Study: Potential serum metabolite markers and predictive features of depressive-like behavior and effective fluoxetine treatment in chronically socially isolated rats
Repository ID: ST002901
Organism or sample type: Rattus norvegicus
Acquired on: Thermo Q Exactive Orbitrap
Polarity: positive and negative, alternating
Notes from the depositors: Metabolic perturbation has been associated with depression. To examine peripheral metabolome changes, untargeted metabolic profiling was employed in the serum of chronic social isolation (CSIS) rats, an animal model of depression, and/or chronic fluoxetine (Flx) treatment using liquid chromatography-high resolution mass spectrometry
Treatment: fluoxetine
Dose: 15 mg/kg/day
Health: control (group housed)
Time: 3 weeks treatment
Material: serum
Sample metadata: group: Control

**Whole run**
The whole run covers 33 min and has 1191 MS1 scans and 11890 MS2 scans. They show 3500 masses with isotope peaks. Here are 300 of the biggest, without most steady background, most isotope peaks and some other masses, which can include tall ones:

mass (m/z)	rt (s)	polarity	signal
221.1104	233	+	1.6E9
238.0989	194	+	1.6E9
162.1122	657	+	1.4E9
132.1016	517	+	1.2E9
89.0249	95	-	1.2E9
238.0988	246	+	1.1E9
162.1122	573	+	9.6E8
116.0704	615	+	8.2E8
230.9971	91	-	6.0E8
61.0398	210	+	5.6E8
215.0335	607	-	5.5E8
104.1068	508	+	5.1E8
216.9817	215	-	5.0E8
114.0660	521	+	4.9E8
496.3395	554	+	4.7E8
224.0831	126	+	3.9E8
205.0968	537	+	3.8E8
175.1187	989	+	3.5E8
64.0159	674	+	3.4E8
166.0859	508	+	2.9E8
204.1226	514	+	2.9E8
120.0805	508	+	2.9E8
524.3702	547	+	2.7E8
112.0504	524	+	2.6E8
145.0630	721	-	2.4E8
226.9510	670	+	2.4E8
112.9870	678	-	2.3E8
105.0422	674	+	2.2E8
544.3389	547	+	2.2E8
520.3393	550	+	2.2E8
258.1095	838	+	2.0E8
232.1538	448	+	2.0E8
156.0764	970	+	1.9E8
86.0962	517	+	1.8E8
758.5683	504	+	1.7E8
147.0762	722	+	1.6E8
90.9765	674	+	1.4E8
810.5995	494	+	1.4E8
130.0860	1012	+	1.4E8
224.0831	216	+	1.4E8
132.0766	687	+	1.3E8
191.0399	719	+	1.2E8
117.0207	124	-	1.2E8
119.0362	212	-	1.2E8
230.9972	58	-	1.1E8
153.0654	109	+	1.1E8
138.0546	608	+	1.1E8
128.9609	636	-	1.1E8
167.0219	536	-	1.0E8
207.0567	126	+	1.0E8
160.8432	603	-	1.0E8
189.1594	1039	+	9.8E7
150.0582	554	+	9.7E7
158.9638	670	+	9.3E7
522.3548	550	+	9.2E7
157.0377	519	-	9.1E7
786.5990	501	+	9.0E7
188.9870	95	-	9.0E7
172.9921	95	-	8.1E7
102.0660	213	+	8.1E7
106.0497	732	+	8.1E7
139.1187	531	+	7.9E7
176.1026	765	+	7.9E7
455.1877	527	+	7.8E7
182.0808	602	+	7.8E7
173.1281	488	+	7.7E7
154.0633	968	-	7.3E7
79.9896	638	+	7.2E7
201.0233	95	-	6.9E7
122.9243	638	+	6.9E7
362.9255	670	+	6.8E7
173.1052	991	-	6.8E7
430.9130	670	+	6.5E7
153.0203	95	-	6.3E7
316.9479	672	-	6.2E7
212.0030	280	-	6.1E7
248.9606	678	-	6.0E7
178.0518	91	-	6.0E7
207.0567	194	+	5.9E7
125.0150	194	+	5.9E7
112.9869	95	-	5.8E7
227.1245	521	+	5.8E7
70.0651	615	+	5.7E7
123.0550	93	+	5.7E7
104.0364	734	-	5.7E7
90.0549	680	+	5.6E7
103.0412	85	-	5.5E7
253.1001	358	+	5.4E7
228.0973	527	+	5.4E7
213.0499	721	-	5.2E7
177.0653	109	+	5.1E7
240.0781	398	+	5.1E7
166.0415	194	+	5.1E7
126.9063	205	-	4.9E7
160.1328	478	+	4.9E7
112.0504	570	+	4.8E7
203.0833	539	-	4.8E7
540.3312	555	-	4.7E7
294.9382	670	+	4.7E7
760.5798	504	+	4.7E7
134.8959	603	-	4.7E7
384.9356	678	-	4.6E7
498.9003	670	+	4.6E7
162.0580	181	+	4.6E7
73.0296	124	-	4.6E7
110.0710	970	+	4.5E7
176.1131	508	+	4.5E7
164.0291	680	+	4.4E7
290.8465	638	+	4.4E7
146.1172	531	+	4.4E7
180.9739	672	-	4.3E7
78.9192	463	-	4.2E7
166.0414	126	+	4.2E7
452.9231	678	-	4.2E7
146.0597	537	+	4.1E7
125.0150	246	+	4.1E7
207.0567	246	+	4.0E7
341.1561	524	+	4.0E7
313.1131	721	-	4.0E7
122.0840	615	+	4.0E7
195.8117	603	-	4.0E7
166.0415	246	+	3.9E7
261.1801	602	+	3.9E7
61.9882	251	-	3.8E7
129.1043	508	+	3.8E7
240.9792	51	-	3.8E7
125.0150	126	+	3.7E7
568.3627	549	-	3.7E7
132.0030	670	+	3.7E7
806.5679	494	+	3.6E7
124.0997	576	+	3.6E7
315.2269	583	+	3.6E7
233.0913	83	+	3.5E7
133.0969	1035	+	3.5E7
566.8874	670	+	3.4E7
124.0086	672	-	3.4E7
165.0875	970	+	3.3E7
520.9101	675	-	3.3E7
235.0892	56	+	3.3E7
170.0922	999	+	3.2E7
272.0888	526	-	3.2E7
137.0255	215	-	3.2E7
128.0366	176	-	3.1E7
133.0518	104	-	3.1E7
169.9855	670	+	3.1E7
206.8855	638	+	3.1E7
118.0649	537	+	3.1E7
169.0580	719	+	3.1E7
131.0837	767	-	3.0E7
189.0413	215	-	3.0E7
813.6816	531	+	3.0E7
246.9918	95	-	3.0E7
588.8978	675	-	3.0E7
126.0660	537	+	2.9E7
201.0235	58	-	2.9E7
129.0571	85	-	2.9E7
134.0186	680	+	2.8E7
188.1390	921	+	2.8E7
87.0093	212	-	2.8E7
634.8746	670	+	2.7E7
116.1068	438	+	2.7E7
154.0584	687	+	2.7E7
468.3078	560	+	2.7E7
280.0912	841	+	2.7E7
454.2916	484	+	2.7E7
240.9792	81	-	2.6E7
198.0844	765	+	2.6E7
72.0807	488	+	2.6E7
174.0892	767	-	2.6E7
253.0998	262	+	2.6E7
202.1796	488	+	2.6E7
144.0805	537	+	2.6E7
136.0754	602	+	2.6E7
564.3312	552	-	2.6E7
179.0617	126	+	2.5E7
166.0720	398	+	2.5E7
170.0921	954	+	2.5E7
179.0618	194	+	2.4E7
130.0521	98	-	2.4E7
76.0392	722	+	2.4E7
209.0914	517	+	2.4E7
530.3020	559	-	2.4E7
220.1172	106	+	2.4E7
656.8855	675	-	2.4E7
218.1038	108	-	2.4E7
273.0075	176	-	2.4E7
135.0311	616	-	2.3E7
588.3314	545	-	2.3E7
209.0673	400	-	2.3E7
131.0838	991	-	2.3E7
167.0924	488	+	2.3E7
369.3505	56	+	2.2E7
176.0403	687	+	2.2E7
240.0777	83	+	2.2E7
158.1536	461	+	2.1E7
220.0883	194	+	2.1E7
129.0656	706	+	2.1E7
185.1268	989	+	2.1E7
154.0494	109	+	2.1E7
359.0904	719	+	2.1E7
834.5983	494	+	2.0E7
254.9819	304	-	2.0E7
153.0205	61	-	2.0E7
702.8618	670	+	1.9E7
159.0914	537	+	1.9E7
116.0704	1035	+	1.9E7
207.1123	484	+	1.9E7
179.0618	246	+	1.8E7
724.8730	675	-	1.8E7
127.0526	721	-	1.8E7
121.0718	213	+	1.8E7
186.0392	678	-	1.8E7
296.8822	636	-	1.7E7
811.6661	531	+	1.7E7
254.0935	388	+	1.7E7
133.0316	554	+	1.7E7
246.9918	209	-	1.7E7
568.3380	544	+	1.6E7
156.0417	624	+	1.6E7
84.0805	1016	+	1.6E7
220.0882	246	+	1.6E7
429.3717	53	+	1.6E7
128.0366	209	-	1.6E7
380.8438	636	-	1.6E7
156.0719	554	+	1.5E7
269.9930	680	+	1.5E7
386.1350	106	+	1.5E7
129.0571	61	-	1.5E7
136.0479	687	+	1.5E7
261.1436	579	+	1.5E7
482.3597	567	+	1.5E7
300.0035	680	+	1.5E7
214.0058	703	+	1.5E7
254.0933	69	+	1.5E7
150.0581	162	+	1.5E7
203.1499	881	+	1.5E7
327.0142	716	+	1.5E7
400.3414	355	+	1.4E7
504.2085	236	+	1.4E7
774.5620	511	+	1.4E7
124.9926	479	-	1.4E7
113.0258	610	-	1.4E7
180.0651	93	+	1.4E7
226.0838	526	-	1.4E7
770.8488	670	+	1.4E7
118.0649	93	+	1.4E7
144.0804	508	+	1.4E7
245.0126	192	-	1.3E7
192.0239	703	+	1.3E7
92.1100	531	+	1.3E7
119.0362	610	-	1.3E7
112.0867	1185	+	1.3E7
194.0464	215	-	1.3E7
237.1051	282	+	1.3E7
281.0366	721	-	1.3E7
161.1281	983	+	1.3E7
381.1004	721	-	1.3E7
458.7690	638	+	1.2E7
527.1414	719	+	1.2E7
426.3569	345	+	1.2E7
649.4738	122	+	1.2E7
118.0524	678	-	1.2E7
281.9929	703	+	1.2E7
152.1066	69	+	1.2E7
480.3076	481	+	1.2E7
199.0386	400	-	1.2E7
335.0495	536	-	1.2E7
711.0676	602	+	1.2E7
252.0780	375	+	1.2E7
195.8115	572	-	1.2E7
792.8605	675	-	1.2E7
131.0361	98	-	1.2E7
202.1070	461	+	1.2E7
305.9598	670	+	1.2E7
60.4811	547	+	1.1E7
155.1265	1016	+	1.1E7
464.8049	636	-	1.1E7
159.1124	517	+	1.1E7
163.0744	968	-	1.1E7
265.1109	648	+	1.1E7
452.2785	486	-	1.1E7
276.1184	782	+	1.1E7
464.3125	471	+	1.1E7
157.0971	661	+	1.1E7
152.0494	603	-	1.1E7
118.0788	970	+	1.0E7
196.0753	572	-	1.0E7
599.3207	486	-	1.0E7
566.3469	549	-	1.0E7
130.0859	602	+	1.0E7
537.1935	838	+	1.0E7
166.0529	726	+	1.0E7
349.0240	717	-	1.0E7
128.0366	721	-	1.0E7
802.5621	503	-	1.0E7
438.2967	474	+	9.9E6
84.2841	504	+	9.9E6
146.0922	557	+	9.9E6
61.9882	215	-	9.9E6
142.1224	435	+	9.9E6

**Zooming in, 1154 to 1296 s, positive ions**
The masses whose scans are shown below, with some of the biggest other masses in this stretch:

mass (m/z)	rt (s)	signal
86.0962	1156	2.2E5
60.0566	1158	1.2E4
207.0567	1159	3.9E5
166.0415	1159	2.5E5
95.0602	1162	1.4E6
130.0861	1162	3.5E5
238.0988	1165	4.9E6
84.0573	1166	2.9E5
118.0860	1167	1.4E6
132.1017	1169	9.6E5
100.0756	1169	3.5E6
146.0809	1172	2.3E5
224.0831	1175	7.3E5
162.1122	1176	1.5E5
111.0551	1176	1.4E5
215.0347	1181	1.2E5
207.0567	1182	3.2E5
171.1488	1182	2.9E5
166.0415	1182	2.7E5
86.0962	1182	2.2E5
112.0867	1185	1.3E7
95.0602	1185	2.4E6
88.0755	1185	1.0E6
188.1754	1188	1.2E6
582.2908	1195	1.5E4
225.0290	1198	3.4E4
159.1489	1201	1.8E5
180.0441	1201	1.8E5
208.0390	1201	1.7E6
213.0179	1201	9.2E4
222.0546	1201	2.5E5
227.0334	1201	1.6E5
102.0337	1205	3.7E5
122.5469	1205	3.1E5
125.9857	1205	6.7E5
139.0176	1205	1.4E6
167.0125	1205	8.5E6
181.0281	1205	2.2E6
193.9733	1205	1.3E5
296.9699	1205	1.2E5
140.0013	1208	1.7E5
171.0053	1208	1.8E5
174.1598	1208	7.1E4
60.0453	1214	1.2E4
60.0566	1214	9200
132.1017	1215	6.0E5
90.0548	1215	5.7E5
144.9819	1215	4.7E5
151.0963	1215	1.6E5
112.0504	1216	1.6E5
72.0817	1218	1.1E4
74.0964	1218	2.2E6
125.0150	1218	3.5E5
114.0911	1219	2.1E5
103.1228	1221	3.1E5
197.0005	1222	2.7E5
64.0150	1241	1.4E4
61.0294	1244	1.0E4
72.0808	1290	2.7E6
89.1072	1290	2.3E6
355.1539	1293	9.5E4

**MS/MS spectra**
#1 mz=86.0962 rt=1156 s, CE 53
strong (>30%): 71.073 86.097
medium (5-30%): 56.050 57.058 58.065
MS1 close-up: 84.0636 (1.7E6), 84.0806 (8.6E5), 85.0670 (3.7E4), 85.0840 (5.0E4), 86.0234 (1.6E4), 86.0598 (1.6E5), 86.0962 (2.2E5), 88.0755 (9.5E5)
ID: The ion is C5H12N+. Class: Organonitrogen compounds.
Peak assignments: 86.097 precursor | 58.065 C3H8N+ (loss of C2H4) | 56.050 C3H6N+ (loss of C2H6)

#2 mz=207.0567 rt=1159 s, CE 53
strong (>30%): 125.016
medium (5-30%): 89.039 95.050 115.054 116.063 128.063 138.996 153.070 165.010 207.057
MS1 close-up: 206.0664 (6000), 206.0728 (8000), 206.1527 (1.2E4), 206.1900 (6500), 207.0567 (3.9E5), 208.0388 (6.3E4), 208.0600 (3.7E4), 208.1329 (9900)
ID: The ion is C12H12ClO+.
Peak assignments: 207.057 precursor | 165.010 C9H6ClO+ (loss of C3H6) | 153.070 C12H9+ | 138.996 C7H4ClO+ (loss of C5H8) | 125.016 C7H6Cl+ (loss of C5H6O) | 116.063 C9H8+• | 115.054 C9H7+ (loss of C3H5ClO) | 95.050 C6H7O+ | 89.039 C7H5+

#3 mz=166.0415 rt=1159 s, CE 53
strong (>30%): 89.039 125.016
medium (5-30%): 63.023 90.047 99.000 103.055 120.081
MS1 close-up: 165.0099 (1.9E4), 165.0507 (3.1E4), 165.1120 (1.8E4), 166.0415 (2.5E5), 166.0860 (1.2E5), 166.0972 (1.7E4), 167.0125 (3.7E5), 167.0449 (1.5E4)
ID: The ion is C9H9ClN+. Class: Benzene and substituted derivatives.
Peak assignments: 125.016 C7H6Cl+ (loss of C2H3N) | 103.055 C8H7+ (loss of CH2ClN) | 99.000 C5H4Cl+ (loss of C4H5N) | 90.047 C7H6+• | 89.039 C7H5+ (loss of C2H4ClN) | 63.023 C5H3+

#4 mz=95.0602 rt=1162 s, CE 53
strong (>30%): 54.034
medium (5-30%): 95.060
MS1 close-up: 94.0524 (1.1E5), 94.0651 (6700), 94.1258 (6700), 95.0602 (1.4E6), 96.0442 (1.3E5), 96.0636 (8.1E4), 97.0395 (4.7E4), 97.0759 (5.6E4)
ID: The ion is C5H7N2+.
Peak assignments: 95.060 precursor | 54.034 C3H4N+ (loss of C2H3N)

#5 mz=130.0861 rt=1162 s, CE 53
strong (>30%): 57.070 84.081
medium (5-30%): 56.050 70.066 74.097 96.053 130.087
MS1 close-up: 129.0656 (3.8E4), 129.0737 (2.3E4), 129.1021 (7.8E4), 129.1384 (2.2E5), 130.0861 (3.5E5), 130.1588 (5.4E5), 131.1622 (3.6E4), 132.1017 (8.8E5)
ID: Ion C6H12NO2+, likely [M+H]+ of C6H11NO2; structure open. Class: Carboxylic acids and derivatives.
Peak assignments: 130.087 precursor | 84.081 C5H10N+ (loss of CH2O2) | 74.097 C4H12N+ (loss of C2O2) | 70.066 C4H8N+ (loss of C2H4O2) | 57.070 C4H9+ (loss of C2H3NO2) | 56.050 C3H6N+ (loss of C3H6O2)
Chance of each structure for C6H11NO2 [M+H]+: 16% Pipecolic acid, O=C(O)C1CCCCN1 | 4% 2-iminohexanoic acid, CCCCC(=N)C(=O)O | 80% not listed

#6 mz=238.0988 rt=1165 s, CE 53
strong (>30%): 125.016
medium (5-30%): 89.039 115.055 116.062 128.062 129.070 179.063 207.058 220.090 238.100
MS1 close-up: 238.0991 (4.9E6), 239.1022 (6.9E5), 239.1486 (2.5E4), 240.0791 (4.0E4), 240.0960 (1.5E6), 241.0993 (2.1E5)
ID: [M+H]+ of Ketamine (C13H16ClNO); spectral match. CNC1(c2ccccc2Cl)CCCCC1=O. Class: Benzenoids / Benzene and substituted derivatives.
Peak assignments: 238.100 precursor | 129.070 C10H9+ | 128.062 C10H8+• | 125.016 C7H6Cl+ chlorobenzyl | 115.055 C9H7+ | 89.039 C7H5+

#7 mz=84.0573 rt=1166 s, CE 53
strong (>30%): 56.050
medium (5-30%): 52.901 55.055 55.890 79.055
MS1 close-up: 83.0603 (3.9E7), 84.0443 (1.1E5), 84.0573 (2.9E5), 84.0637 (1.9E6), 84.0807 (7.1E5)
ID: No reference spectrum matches. No confident formula. The spectrum may be mixed.

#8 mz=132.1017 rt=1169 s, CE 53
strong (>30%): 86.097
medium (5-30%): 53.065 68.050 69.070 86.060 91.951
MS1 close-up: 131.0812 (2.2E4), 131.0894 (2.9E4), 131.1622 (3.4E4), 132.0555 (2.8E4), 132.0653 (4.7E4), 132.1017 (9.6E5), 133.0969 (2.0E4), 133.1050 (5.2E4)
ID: The ion is C6H14NO2+. Class: Carboxylic acids and derivatives.
Peak assignments: 86.097 C5H12N+ (loss of CH2O2) | 86.060 C4H8NO+ (loss of C2H6O) | 69.070 C5H9+ (loss of CH5NO2) | 68.050 C4H6N+

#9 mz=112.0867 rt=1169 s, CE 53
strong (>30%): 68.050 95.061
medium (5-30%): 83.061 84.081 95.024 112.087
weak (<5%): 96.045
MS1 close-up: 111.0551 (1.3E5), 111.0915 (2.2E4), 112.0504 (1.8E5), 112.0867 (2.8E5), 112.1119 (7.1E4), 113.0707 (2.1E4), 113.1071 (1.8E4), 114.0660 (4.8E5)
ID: C5H9N3, seen as [M+H]+; assigned to Histamine, NCCc1c[nH]cn1. Class: Organonitrogen compounds.
Peak assignments: 112.087 precursor | 95.061 C5H7N2+ (loss of NH3) | 83.061 C4H7N2+ (loss of CH3N) | 68.050 C4H6N+ (loss of CH4N2)
Chance of each structure for C5H9N3 [M+H]+: 94% Histamine, NCCc1c[nH]cn1 | 6% not listed

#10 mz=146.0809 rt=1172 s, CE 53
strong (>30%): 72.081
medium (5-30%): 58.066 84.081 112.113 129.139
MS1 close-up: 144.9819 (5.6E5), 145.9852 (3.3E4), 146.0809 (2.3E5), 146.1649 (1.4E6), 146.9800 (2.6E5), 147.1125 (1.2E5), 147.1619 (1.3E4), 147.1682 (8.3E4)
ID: Ion C6H12NO3+, likely [M+H]+ of C6H11NO3; structure open. Class: Carboxylic acids and derivatives.
Peak assignments: 84.081 C5H10N+ (loss of CH2O3) | 72.081 C4H10N+ (loss of C2H2O3) | 58.066 C3H8N+ (loss of C3H4O3)

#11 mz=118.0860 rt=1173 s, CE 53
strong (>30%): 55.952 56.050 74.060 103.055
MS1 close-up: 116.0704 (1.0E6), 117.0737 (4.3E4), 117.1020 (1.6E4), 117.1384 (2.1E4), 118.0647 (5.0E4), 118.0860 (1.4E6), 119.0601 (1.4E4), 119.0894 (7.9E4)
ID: The ion is C5H12NO2+.
Peak assignments: 74.060 C3H8NO+ (loss of C2H4O) | 56.050 C3H6N+ (loss of C2H6O2)

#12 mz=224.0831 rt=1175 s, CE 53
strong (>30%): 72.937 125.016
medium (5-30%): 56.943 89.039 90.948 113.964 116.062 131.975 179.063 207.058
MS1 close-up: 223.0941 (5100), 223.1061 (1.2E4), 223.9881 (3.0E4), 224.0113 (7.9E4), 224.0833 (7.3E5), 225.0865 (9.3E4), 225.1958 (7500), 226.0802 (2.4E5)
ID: The ion is C12H15ClNO+. Class: Benzene and substituted derivatives.
Peak assignments: 207.058 C12H12ClO+ (loss of NH3) | 179.063 C11H12Cl+ (loss of CH3NO) | 125.016 C7H6Cl+ (loss of C5H9NO) | 116.062 C9H8+• | 89.039 C7H5+

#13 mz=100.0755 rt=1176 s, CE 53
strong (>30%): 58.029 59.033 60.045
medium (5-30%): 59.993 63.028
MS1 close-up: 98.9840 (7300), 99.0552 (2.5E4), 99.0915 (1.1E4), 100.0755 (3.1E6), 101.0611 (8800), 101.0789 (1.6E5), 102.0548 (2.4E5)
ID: The ion is C5H10NO+.
Peak assignments: 60.045 C2H6NO+ (loss of C3H4) | 58.029 C2H4NO+ (loss of C3H6)
Chance of each structure for C5H9NO [M+H]+: 9% alpha-Valerolactam, CCCC1NC1=O | 5% 1-propylaziridin-2-one, CCCN1CC1=O | 86% not listed

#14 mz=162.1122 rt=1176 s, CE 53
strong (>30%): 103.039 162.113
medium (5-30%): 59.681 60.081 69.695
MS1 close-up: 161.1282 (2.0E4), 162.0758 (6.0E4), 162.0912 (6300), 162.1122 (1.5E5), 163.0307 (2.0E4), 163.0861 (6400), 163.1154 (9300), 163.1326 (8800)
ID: The ion is C7H16NO3+. Class: Organonitrogen compounds. A better scan would help confirm this.
Peak assignments: 162.113 precursor | 103.039 C4H7O3+ (loss of C3H9N) | 60.081 C3H10N+

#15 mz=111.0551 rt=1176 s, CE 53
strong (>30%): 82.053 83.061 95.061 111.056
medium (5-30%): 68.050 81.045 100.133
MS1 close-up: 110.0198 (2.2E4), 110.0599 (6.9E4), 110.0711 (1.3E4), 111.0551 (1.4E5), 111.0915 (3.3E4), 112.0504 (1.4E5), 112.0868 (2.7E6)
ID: The ion is C5H7N2O+. Class: Azoles.
Peak assignments: 111.056 precursor | 83.061 C4H7N2+ (loss of CO) | 81.045 C4H5N2+ (loss of CH2O) | 68.050 C4H6N+ (loss of HNCO)

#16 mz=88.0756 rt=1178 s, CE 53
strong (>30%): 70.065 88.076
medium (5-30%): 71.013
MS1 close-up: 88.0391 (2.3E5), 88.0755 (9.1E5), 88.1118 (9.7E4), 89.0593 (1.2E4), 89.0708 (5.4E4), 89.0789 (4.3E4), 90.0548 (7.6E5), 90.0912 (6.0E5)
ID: Ion C4H10NO+, likely [M+H]+ of C4H9NO; structure open.
Peak assignments: 88.076 precursor | 70.065 C4H8N+ (loss of H2O)
Chance of each structure for C4H9NO [M+H]+: 17% 2-(1-Aziridinyl)ethanol, OCCN1CC1 | 6% pyrrolidin-3-ol, OC1CCNC1 | 6% Morpholine, C1COCCN1 | 4% 3-aminobutan-2-one, CC(=O)C(C)N | 67% not listed

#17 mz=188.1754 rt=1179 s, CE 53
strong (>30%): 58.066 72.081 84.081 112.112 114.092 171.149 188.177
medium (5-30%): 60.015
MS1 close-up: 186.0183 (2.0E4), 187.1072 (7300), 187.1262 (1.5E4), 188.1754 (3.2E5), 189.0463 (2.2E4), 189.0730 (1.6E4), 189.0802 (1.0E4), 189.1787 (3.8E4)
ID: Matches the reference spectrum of N8-Acetylspermidine. Formula C9H21N3O, ion [M+H]+, structure CC(O)=NCCCCNCCCN. Class: Carboximidic acids and derivatives.
Peak assignments: 188.177 precursor | 171.149 C9H19N2O+ (loss of NH3) | 114.092 C6H12NO+ (*CCCCN=C(C)O) | 112.112 C7H14N+ (loss of C2H8N2O) | 84.081 C5H10N+ | 72.081 C4H10N+ | 58.066 C3H8N+

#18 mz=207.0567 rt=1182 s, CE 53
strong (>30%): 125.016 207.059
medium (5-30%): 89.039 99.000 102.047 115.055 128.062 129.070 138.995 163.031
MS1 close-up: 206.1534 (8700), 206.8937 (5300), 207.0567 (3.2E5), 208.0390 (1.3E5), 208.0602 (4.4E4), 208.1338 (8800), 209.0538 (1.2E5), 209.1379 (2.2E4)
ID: The ion is C12H12ClO+.
Peak assignments: 207.059 precursor | 163.031 C10H8Cl+ (loss of C2H4O) | 138.995 C7H4ClO+ (loss of C5H8) | 129.070 C10H9+ (loss of C2H3ClO) | 128.062 C10H8+• | 125.016 C7H6Cl+ (loss of C5H6O) | 115.055 C9H7+ (loss of C3H5ClO) | 102.047 C8H6+• | 99.000 C5H4Cl+ | 89.039 C7H5+

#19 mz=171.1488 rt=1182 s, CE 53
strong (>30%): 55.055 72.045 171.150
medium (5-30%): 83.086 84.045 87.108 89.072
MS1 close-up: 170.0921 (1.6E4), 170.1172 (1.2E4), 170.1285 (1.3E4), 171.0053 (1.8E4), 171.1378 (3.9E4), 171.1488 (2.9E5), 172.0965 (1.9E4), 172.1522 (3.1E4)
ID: The ion is C9H19N2O+.
Peak assignments: 171.150 precursor | 89.072 C3H9N2O+ (loss of C6H10) | 84.045 C4H6NO+ (loss of C5H13N) | 83.086 C6H11+ (loss of C3H8N2O) | 72.045 C3H6NO+ (loss of C6H13N) | 55.055 C4H7+

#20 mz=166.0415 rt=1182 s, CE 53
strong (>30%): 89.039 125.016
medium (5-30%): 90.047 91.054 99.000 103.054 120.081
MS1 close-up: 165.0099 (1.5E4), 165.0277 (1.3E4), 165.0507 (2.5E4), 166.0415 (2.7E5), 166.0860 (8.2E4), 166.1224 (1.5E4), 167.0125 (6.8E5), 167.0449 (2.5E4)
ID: The ion is C9H9ClN+. Class: Benzene and substituted derivatives.
Peak assignments: 125.016 C7H6Cl+ (loss of C2H3N) | 103.054 C8H7+ (loss of CH2ClN) | 99.000 C5H4Cl+ (loss of C4H5N) | 91.054 C7H7+ (loss of C2H2ClN) | 90.047 C7H6+• | 89.039 C7H5+ (loss of C2H4ClN)

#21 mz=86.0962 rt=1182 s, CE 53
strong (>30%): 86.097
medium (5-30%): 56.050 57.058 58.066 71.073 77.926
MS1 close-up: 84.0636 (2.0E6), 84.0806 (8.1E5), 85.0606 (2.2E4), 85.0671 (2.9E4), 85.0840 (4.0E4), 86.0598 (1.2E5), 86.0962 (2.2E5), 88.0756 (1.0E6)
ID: The ion is C5H12N+.
Peak assignments: 86.097 precursor | 58.066 C3H8N+ (loss of C2H4) | 56.050 C3H6N+ (loss of C2H6)

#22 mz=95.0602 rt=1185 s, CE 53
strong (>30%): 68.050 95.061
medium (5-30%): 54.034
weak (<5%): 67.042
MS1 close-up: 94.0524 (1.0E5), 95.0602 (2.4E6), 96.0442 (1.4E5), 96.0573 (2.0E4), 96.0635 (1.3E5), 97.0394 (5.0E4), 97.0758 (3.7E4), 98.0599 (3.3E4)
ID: The ion is C5H7N2+.
Peak assignments: 95.061 precursor | 68.050 C4H6N+ (loss of HCN) | 54.034 C3H4N+ (loss of C2H3N)

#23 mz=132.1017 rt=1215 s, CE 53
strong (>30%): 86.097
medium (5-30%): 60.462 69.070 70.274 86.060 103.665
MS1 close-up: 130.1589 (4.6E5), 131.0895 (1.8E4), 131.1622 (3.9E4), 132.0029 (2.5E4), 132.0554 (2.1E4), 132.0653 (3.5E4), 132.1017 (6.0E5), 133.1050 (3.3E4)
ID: Tentatively Isoleucine, CCC(C)C(N)C(=O)O or a related isomer (C6H13NO2, [M+H]+). Class: Carboxylic acids and derivatives.
Peak assignments: 86.097 C5H12N+ (loss of CH2O2) | 86.060 C4H8NO+ (loss of C2H6O) | 69.070 C5H9+ (loss of CH5NO2)
Chance of each structure for C6H13NO2 [M+H]+: 26% Isoleucine, CCC(C)C(N)C(=O)O | 9% Leucine, CC(C)CC(N)C(=O)O | 3% Norleucine, CCCCC(N)C(=O)O | 62% not listed

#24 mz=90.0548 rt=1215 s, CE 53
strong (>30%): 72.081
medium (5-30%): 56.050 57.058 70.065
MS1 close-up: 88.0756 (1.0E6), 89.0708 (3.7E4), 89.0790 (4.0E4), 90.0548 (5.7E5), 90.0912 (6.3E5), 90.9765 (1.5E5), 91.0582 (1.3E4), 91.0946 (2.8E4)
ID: The ion is C3H8NO2+. Much of the strong signal is not assigned to this ion. The spectrum may be mixed.

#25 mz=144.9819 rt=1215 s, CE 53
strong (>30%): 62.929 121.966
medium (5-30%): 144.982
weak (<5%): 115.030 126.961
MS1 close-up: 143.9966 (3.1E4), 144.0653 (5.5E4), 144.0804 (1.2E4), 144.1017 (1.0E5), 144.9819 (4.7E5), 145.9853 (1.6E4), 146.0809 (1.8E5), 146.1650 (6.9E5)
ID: Reads as inorganic or metal-containing ion.

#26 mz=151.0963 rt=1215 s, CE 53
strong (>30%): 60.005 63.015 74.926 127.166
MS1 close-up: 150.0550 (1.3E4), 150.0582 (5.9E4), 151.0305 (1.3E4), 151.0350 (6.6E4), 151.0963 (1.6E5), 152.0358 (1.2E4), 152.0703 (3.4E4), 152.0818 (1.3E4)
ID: The ion is C6H15O4+. Much of the strong signal is not assigned to this ion.

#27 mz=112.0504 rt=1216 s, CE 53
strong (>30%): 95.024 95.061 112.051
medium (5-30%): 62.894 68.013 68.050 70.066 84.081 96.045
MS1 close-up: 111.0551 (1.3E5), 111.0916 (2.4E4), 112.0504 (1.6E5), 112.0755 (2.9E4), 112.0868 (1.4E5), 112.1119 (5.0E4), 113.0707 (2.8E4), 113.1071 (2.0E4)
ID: The ion is C4H6N3O+. The spectrum may be mixed.

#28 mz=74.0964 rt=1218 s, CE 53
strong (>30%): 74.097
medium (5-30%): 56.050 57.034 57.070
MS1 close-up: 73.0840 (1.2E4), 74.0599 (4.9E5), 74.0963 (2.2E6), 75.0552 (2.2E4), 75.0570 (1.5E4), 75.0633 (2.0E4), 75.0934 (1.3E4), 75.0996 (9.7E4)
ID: The ion is C4H12N+.

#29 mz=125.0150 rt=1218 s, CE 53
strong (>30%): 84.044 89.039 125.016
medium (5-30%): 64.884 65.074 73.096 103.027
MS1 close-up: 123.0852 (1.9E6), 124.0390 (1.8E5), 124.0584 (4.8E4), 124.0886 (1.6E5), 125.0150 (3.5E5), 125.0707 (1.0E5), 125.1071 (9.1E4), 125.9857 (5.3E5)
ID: Ion formula probably C7H6Cl+. A better scan would help confirm this.

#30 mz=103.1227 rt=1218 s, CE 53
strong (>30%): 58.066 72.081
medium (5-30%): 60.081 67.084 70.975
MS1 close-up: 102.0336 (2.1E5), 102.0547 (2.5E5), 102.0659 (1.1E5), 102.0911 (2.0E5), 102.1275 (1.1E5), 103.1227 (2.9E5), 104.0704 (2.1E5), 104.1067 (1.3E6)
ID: Ion C5H15N2+, likely [M+H]+ of C5H14N2; structure open. Class: Organonitrogen compounds.
Peak assignments: 72.081 C4H10N+ (loss of CH5N) | 60.081 C3H10N+ (loss of C2H5N) | 58.066 C3H8N+ (loss of C2H7N)

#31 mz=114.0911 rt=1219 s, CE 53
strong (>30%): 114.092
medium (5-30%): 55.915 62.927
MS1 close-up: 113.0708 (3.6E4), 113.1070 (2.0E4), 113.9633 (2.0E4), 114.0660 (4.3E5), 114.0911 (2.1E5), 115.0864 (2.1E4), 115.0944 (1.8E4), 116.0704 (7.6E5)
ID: The ion is C6H12NO+. A better scan would help confirm this. The spectrum may be mixed.

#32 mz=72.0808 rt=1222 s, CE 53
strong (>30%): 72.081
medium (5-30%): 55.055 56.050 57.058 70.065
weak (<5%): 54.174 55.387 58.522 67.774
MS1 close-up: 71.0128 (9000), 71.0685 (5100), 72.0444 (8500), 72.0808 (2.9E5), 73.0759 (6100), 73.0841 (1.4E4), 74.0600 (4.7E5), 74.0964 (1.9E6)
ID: The ion is C4H10N+.
Peak assignments: 72.081 precursor | 56.050 C3H6N+ (loss of CH4) | 55.055 C4H7+ (loss of NH3)

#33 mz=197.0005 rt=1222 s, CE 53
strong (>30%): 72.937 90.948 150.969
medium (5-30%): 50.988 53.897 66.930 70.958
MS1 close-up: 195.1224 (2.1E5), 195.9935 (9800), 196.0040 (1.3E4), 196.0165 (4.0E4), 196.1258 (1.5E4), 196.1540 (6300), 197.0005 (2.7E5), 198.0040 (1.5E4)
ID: Reads as inorganic or metal-containing ion.

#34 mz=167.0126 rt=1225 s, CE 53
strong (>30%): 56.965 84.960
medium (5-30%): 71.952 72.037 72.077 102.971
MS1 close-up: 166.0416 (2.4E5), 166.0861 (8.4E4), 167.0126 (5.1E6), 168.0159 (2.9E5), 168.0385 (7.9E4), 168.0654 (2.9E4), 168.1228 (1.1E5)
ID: Likely calcium adduct ion: CaC5H7N2O2+.

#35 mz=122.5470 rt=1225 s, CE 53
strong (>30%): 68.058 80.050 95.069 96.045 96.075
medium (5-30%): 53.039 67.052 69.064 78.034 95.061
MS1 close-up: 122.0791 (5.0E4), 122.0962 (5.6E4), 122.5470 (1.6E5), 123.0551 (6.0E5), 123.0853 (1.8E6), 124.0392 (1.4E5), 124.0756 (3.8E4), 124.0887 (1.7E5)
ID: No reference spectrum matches. No confident formula.

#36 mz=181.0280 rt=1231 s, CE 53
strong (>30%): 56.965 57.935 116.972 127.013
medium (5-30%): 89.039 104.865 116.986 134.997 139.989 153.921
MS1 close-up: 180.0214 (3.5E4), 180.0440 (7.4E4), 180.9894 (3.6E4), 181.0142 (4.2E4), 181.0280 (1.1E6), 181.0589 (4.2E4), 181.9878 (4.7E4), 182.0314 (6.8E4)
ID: Reads as inorganic or metal-containing ion.

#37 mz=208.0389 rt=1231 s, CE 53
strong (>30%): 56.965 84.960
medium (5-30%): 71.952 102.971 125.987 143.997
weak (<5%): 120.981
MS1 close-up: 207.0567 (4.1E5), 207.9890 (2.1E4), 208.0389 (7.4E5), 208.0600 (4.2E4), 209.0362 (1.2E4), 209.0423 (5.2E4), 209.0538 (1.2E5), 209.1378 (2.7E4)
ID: Reads as inorganic or metal-containing ion.

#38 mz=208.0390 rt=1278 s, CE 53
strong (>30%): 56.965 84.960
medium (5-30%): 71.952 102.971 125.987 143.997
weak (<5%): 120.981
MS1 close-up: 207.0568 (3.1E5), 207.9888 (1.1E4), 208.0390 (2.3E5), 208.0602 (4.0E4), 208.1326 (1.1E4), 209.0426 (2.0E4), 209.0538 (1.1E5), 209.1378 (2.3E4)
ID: Reads as inorganic or metal-containing ion.

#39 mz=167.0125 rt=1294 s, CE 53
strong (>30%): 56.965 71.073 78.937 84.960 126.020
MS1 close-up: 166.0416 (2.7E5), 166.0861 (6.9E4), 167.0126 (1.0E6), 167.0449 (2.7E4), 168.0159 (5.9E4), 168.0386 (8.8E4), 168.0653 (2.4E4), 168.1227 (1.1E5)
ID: Reads as inorganic or metal-containing ion.

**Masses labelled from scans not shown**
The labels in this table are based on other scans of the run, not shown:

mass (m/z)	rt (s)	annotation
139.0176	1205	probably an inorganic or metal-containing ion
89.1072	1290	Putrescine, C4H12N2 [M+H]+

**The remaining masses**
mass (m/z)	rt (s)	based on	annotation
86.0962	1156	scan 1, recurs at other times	C5H12N+ (perhaps background, or a peak's tail)
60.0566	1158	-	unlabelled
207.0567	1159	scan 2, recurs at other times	C12H12ClO+ (perhaps background, or a peak's tail)
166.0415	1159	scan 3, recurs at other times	C9H9ClN+ (perhaps background, or a peak's tail)
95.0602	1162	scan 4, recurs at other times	C5H7N2+ (perhaps background, or a peak's tail)
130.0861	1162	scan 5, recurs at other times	probably C6H11NO2 [M+H]+ (perhaps background, or a peak's tail)
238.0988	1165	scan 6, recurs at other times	putatively Ketamine, C13H16ClNO [M+H]+ (perhaps background, or a peak's tail)
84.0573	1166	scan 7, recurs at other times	unlabelled (perhaps background, or a peak's tail)
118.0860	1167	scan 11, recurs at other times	C5H12NO2+ (perhaps background, or a peak's tail)
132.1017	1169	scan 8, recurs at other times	C6H14NO2+ (perhaps background, or a peak's tail)
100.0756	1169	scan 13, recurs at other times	C5H10NO+ (perhaps background, or a peak's tail)
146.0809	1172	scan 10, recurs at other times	probably C6H11NO3 [M+H]+ (perhaps background, or a peak's tail)
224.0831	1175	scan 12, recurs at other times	C12H15ClNO+ (perhaps background, or a peak's tail)
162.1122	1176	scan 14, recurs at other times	probably C7H16NO3+ (perhaps background, or a peak's tail)
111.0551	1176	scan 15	C5H7N2O+
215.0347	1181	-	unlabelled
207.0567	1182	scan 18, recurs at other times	C12H12ClO+ (perhaps background, or a peak's tail)
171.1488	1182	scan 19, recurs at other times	C9H19N2O+ (perhaps background, or a peak's tail)
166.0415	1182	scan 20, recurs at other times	C9H9ClN+ (perhaps background, or a peak's tail)
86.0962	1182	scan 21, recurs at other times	C5H12N+ (perhaps background, or a peak's tail)
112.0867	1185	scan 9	Histamine, C5H9N3 [M+H]+
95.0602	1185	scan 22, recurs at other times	C5H7N2+ (perhaps background, or a peak's tail)
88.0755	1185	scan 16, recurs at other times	probably C4H9NO [M+H]+ (perhaps background, or a peak's tail)
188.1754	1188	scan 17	putatively N8-Acetylspermidine, C9H21N3O [M+H]+
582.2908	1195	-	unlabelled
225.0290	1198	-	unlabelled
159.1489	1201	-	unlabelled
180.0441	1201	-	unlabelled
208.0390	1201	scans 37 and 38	probably an inorganic or metal-containing ion
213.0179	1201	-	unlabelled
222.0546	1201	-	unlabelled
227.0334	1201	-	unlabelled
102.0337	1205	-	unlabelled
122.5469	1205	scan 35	unlabelled
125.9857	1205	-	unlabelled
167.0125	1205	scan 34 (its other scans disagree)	probably a calcium adduct ion
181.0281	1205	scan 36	probably an inorganic or metal-containing ion
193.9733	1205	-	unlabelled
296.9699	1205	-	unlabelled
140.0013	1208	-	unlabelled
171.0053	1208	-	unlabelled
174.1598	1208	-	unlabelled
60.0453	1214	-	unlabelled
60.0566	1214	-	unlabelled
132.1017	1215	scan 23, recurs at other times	tentatively Isoleucine or an isomer, C6H13NO2 [M+H]+ (perhaps background, or a peak's tail)
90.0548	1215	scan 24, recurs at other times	probably C3H8NO2+ (the spectrum may be mixed) (perhaps background, or a peak's tail)
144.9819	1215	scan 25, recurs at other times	probably an inorganic or metal-containing ion (perhaps background, or a peak's tail)
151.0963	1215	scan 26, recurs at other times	probably C6H15O4+ (the spectrum may be mixed) (perhaps background, or a peak's tail)
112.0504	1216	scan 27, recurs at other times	probably C4H6N3O+ (the spectrum may be mixed) (perhaps background, or a peak's tail)
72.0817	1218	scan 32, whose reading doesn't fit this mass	unlabelled
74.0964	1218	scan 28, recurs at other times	probably C4H12N+ (perhaps background, or a peak's tail)
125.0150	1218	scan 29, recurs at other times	tentatively C7H6Cl+ (perhaps background, or a peak's tail)
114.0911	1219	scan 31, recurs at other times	probably C6H12NO+ (the spectrum may be mixed) (perhaps background, or a peak's tail)
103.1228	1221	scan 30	probably C5H14N2 [M+H]+
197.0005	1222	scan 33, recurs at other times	probably an inorganic or metal-containing ion (perhaps background, or a peak's tail)
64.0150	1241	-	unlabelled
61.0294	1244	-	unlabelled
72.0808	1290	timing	probably [M+H-NH3]+ of the molecule that gives 89.1072 (Putrescine)
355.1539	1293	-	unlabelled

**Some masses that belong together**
- At 1290 s, 2 masses probably come from one molecule, Putrescine (C4H12N2): 89.1072 [M+H]+ and 72.0808 [M+H-NH3]+.